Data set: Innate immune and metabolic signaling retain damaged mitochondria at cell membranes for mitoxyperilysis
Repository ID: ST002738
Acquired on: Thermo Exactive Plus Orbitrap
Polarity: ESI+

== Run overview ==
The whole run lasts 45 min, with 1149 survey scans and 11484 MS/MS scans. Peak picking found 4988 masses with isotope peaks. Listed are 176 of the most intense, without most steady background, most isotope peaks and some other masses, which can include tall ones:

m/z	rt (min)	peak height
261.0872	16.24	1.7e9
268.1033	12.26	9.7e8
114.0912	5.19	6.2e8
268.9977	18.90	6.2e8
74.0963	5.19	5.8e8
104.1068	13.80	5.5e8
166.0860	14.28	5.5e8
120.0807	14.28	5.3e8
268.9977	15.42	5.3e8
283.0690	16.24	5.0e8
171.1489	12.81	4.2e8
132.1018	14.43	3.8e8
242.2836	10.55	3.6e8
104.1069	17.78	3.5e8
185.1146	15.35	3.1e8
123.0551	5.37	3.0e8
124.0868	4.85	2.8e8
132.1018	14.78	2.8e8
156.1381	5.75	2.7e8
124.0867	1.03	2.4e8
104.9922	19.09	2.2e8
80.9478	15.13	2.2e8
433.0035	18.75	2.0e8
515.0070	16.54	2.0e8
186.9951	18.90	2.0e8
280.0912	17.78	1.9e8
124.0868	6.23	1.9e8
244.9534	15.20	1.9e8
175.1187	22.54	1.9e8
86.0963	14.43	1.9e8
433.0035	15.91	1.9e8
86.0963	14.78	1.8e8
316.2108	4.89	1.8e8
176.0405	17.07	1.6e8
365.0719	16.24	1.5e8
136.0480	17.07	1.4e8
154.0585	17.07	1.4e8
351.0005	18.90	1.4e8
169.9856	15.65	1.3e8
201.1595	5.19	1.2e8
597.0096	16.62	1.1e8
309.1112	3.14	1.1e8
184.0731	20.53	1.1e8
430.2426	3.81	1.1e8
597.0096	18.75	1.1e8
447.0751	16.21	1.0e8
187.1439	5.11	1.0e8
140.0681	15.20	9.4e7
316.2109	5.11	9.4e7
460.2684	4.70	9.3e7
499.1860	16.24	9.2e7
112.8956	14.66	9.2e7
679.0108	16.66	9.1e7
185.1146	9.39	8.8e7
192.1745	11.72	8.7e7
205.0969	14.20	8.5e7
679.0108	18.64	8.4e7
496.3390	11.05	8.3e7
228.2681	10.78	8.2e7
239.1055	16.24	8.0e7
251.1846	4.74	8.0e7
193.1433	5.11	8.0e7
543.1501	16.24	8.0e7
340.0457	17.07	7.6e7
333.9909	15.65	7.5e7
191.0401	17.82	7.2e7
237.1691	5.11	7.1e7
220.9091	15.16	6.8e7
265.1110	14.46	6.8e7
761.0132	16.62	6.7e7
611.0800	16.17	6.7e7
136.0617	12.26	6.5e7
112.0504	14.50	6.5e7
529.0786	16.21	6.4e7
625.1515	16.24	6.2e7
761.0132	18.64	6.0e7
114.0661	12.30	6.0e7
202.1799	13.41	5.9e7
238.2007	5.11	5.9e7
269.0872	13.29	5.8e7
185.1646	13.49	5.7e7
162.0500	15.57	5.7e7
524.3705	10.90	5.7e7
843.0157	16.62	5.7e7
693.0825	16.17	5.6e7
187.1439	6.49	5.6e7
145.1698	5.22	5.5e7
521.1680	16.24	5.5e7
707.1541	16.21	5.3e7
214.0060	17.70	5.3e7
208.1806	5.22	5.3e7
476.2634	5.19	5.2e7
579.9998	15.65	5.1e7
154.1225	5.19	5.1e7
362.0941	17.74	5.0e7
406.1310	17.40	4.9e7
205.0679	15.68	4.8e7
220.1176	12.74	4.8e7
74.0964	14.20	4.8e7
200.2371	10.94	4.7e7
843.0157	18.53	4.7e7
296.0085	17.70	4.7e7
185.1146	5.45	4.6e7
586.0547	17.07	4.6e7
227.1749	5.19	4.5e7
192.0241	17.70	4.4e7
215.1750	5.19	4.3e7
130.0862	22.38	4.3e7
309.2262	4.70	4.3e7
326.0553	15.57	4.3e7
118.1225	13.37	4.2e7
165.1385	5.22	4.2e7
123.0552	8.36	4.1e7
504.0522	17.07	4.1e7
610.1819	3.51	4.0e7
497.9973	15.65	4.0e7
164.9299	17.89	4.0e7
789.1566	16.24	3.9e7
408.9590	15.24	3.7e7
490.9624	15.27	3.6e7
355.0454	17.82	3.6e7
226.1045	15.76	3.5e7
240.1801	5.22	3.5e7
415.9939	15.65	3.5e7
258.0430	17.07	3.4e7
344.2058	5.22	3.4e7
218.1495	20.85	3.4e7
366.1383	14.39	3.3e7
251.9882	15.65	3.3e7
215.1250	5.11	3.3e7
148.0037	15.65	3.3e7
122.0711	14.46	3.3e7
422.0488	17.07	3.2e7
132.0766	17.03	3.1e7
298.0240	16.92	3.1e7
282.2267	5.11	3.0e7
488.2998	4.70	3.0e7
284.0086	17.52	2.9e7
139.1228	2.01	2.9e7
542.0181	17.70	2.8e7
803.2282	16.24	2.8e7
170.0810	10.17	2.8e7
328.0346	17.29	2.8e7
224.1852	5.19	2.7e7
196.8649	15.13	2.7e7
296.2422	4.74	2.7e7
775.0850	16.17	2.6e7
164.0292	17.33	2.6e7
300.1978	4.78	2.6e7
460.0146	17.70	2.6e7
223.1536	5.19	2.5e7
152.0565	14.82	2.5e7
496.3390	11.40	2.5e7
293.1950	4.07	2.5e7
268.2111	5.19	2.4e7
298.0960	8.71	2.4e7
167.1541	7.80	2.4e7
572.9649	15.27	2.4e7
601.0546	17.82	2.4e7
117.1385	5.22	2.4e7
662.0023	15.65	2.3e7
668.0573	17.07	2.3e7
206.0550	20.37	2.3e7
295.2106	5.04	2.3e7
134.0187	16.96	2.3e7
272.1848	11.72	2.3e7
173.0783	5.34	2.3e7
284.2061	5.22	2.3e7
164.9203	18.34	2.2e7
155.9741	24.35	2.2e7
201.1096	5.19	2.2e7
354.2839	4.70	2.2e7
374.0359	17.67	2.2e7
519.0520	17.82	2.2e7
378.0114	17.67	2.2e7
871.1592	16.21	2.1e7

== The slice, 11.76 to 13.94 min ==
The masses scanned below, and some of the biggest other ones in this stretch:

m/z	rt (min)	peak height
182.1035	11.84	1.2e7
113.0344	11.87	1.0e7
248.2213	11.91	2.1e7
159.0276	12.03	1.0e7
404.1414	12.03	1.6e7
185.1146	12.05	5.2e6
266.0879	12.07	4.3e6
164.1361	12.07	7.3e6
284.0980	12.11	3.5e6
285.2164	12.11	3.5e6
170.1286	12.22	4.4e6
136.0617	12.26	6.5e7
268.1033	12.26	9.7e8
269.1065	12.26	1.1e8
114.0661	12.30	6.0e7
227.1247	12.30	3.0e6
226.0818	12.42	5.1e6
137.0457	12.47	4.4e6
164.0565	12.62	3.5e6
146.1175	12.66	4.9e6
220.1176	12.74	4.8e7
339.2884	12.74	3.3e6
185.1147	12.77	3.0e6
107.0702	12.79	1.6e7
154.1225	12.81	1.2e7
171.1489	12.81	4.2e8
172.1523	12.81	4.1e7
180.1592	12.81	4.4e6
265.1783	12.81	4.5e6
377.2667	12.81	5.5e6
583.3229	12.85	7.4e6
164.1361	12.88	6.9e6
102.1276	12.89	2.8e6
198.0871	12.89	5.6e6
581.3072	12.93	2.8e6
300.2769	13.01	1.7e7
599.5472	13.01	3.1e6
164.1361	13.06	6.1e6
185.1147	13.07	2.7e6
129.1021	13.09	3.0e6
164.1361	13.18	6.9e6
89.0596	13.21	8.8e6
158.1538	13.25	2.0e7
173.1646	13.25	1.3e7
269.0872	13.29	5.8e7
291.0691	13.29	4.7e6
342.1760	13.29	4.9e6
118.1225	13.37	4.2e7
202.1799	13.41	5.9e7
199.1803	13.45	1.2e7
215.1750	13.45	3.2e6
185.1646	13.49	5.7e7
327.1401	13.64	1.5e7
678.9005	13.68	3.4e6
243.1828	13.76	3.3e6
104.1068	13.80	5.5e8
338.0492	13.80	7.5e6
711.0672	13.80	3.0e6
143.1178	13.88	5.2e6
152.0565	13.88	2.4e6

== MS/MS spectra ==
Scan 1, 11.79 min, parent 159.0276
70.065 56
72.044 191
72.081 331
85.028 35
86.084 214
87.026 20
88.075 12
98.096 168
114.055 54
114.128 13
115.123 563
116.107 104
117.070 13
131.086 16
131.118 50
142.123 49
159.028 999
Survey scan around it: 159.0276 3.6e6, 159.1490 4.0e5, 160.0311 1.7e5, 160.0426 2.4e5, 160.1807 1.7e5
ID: The ion is C6H7O5+. Possibly formed in the source. Some main peaks are unassigned, so the spectrum may be mixed.

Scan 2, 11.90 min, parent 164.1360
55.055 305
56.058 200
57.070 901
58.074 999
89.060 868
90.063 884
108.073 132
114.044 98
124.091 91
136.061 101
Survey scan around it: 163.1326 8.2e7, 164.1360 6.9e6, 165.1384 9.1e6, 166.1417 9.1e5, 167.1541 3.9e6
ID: Mass differences fit C4H8 to 108.073.

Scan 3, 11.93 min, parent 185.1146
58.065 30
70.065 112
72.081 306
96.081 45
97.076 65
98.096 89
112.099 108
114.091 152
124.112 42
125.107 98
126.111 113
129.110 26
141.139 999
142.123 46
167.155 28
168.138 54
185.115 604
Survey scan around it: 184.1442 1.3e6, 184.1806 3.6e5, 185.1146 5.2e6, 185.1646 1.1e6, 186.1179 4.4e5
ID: Low-mass fragments fit 125.107 C7H13N2+, 114.091 C6H12NO+.

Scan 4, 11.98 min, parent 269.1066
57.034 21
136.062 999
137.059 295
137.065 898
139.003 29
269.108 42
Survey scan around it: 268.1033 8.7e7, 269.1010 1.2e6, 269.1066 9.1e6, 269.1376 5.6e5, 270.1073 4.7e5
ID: Likely Adenosine, Nc1ncnc2c1ncn2C1OC(CO)C(O)C1O or a close isomer (C10H13N5O4, [M+H]+). The selected precursor is its M+1 isotope peak. Confidence 0.71.

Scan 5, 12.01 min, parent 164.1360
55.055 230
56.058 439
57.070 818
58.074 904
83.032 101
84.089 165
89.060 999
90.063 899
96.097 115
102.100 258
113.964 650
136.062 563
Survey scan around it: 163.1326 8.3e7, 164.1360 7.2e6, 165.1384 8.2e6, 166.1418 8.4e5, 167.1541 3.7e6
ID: Unassigned.

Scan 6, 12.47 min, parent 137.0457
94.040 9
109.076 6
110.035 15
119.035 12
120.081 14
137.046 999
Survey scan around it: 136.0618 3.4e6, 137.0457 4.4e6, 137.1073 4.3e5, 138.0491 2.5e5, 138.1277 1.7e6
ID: Likely formula C5H4N4O ([M+H]+, ion C5H5N4O+). Confidence 0.79.
Structure candidates for C5H4N4O [M+H]+, most likely first:
Hypoxanthine, Oc1ncnc2nc[nH]c12, p=34%
Allopurinol, Oc1ncnc2n[nH]cc12, p=8%
3-hydroxyimidazo[4,5-b]pyrazine, On1cnc2nccnc21, p=5%
not listed, p=53%
Annotated peaks:
137.046 = C5H5N4O+ precursor
119.035 = C5H3N4+ loss of H2O
110.035 = C4H4N3O+ loss of HCN
94.040 = C4H4N3+ loss of HNCO

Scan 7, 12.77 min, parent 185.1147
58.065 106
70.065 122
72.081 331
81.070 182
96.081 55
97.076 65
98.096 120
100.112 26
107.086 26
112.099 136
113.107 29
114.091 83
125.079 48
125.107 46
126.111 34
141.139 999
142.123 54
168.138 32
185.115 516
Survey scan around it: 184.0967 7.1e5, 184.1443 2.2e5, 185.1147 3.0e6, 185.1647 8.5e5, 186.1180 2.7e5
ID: Low-mass fragments fit 114.091 C6H12NO+.

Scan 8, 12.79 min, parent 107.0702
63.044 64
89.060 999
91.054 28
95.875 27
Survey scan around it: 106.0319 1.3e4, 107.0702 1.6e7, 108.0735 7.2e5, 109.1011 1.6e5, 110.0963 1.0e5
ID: [M+H]+ of C4H10O3; a weak lead is Diethylene glycol, OCCOCCO or something close to it. Confidence 0.52. Class: Organooxygen compounds.
Structure candidates for C4H10O3 [M+H]+, most likely first:
Diethylene glycol, OCCOCCO, p=47%
not listed, p=53%
Annotated peaks:
89.060 = C4H9O2+ loss of H2O
63.044 = C2H7O2+ loss of C2H4O

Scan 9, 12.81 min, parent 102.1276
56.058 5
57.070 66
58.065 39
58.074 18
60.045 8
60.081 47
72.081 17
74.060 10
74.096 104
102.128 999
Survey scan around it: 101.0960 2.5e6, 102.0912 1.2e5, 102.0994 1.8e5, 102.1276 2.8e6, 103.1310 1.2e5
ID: Likely formula C6H15N ([M+H]+, ion C6H16N+). Confidence 0.88. Class: Organonitrogen compounds.
Structure candidates for C6H15N [M+H]+, most likely first:
Triethylamine, CCN(CC)CC, p=46%
N,N-dimethylbutylamine, CCCCN(C)C, p=10%
not listed, p=44%
Annotated peaks:
102.128 = C6H16N+ precursor
74.096 = C4H12N+ loss of C2H4
72.081 = C4H10N+ loss of C2H6
60.081 = C3H10N+ loss of C3H6
58.065 = C3H8N+ loss of C3H8
57.070 = C4H9+ loss of C2H7N

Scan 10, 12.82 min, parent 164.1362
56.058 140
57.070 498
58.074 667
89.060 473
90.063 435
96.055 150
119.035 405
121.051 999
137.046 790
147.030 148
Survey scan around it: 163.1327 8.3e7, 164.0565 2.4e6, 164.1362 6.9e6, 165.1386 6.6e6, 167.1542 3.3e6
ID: No annotation.

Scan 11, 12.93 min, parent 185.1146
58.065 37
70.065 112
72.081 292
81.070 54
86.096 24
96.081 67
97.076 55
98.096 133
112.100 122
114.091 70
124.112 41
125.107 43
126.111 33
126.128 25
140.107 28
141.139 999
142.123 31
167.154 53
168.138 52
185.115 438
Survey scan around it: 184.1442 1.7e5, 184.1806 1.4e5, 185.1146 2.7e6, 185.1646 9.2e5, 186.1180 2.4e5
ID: Low-mass fragments fit 114.091 C6H12NO+.

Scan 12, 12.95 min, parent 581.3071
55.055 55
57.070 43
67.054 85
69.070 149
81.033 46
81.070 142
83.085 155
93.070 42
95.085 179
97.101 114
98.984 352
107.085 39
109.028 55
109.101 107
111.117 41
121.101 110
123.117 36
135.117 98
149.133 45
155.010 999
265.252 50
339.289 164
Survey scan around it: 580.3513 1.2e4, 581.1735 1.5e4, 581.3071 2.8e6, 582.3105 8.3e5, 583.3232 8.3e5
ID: A weak lead: LPI 18:1, C27H51O12P, [M+H-H2O]+. Confidence 0.53.
Annotated peaks:
339.289 = C21H39O3+
265.252 = C18H33O+
155.010 = C3H8O5P+
149.133 = C11H17+
135.117 = C10H15+
121.101 = C9H13+
111.117 = C8H15+
109.101 = C8H13+
109.028 = C6H5O2+
98.984 = H4O4P+
97.101 = C7H13+
95.085 = C7H11+
93.070 = C7H9+
83.085 = C6H11+
81.070 = C6H9+
81.033 = C5H5O+
69.070 = C5H9+
67.054 = C5H7+
57.070 = C4H9+
55.055 = C4H7+

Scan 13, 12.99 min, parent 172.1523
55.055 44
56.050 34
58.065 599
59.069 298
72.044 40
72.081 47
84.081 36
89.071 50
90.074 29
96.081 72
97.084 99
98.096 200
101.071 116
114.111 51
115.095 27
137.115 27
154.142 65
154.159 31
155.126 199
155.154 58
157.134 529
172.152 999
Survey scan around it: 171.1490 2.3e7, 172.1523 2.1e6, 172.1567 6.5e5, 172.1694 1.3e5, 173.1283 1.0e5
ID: Likely formula C9H18N2O ([M+H]+, ion C9H19N2O+). The selected precursor is its M+1 isotope peak. Confidence 0.91.

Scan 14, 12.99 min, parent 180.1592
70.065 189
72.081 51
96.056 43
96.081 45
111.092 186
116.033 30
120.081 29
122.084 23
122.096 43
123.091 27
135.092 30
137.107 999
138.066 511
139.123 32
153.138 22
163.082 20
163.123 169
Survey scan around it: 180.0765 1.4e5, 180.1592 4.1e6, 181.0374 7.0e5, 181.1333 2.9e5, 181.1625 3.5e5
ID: No confident match or formula.

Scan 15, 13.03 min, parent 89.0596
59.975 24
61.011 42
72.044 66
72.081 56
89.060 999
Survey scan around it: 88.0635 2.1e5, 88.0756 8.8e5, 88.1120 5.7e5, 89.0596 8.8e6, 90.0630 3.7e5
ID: Tentative composition C4H9O2+.

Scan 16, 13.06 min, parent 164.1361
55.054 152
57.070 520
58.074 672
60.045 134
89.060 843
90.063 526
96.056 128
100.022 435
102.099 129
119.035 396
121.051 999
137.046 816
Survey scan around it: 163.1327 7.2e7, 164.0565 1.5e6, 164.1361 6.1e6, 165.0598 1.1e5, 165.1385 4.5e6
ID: Not annotated.

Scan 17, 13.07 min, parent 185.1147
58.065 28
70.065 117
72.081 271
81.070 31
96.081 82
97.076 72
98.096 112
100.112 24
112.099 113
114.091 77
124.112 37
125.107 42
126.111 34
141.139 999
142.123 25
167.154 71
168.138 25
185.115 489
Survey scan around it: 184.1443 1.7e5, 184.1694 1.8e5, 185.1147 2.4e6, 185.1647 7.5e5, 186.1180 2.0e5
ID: Low-mass fragments fit 114.091 C6H12NO+.

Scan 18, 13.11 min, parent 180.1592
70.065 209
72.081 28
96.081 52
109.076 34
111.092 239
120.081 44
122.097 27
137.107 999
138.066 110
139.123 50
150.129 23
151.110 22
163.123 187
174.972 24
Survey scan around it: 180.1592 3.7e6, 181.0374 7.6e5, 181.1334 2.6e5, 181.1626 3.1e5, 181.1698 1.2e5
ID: Unknown.

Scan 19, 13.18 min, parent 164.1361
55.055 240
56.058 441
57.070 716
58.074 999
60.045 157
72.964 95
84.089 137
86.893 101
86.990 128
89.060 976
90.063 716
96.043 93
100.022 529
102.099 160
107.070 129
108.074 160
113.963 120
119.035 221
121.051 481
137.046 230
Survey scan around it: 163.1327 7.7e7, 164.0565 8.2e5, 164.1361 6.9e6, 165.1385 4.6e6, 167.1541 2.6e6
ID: Mass differences fit C4H8 to 108.074.

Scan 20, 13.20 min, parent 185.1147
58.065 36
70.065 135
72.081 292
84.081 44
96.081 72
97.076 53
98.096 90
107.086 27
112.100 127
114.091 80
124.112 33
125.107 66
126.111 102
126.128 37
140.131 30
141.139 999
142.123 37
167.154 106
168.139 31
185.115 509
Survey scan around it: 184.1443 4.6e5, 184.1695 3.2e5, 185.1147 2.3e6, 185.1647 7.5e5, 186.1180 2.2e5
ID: Low-mass fragments fit 125.107 C7H13N2+, 114.091 C6H12NO+.

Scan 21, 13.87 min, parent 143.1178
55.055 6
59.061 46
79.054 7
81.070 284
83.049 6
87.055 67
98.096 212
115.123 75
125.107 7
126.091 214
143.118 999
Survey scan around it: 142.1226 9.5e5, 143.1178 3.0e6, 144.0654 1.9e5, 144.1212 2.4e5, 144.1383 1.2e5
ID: Likely formula C7H14N2O ([M+H]+, ion C7H15N2O+). Confidence 0.72.
Annotated peaks:
143.118 = C7H15N2O+ precursor
126.091 = C7H12NO+ loss of NH3
115.123 = C6H15N2+ loss of CO
98.096 = C6H12N+ loss of CH3NO
87.055 = C3H7N2O+ loss of C4H8
81.070 = C6H9+ loss of CH6N2O
59.061 = C2H7N2+ loss of C5H8O

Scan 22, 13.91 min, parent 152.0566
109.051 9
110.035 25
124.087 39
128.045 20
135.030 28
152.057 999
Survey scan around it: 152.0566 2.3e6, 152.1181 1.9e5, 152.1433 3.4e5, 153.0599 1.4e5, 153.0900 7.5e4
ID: The ion is C5H6N5O+. Confidence 1.00.
Annotated peaks:
152.057 = C5H6N5O+ precursor
135.030 = C5H3N4O+ loss of NH3
110.035 = C4H4N3O+ loss of CH2N2
109.051 = C4H5N4+ loss of HNCO

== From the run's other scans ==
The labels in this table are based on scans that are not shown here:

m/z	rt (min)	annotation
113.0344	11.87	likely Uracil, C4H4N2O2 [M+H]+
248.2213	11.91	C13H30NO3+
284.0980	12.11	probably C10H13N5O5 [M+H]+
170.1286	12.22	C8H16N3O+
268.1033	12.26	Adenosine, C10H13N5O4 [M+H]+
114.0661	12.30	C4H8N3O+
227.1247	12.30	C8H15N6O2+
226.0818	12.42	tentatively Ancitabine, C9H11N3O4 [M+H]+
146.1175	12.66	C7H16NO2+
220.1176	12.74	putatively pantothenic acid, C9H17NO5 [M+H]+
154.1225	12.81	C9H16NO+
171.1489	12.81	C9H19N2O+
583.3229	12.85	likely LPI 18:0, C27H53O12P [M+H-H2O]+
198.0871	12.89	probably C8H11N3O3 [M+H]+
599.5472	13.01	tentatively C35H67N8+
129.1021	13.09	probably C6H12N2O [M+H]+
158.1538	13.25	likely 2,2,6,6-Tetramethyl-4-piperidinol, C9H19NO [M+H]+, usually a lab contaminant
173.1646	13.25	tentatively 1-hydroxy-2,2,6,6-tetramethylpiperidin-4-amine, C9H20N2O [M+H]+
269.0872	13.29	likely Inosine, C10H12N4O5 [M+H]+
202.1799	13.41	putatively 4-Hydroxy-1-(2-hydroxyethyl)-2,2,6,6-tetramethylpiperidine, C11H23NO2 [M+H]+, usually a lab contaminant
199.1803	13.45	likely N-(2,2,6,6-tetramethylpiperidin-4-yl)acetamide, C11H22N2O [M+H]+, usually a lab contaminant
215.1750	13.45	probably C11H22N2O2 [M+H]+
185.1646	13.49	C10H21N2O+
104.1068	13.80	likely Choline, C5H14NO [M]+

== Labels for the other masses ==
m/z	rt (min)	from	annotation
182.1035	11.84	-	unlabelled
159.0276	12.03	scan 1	probably C6H7O5+ (the spectrum may be mixed)
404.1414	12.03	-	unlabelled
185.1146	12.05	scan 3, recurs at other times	unlabelled (perhaps background, or a peak's tail)
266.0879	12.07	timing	probably [M+H-H2O]+ of the molecule that gives 284.0980 (C10H13N5O5)
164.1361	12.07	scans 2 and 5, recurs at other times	unlabelled (perhaps background, or a peak's tail)
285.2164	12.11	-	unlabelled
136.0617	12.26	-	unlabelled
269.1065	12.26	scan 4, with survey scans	probably an isotope peak of 268.1033
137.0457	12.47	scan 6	probably C5H4N4O [M+H]+
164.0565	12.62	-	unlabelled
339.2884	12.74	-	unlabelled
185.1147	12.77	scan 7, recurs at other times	unlabelled (perhaps background, or a peak's tail)
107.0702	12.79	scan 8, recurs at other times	tentatively Diethylene glycol or an isomer, C4H10O3 [M+H]+, usually a lab contaminant (perhaps background, or a peak's tail)
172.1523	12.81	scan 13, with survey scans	probably an isotope peak of 171.1489
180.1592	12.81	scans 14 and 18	unlabelled
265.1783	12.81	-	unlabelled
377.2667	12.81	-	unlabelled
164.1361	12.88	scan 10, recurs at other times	unlabelled (perhaps background, or a peak's tail)
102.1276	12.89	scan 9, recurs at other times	probably C6H15N [M+H]+ (perhaps background, or a peak's tail)
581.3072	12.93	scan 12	tentatively LPI 18:1, C27H51O12P [M+H-H2O]+
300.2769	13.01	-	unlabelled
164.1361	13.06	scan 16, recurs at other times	unlabelled (perhaps background, or a peak's tail)
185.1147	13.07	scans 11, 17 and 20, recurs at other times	unlabelled (perhaps background, or a peak's tail)
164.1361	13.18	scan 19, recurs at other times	unlabelled (perhaps background, or a peak's tail)
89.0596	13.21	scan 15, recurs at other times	tentatively C4H9O2+ (perhaps background, or a peak's tail)
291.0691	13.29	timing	probably [M+Na]+ of the molecule that gives 269.0872 (likely Inosine)
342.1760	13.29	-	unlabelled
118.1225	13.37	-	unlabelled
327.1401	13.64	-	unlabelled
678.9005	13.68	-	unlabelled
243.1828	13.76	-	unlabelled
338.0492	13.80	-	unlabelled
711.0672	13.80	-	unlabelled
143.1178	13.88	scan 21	probably C7H14N2O [M+H]+
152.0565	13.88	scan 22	C5H6N5O+

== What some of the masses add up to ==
- At 12.11 min, 2 masses probably come from one molecule, C10H13N5O5: 284.0980 [M+H]+ and 266.0879 [M+H-H2O]+.
- At 13.29 min, 2 masses probably come from one molecule, likely Inosine (C10H12N4O5): 269.0872 [M+H]+ and 291.0691 [M+Na]+.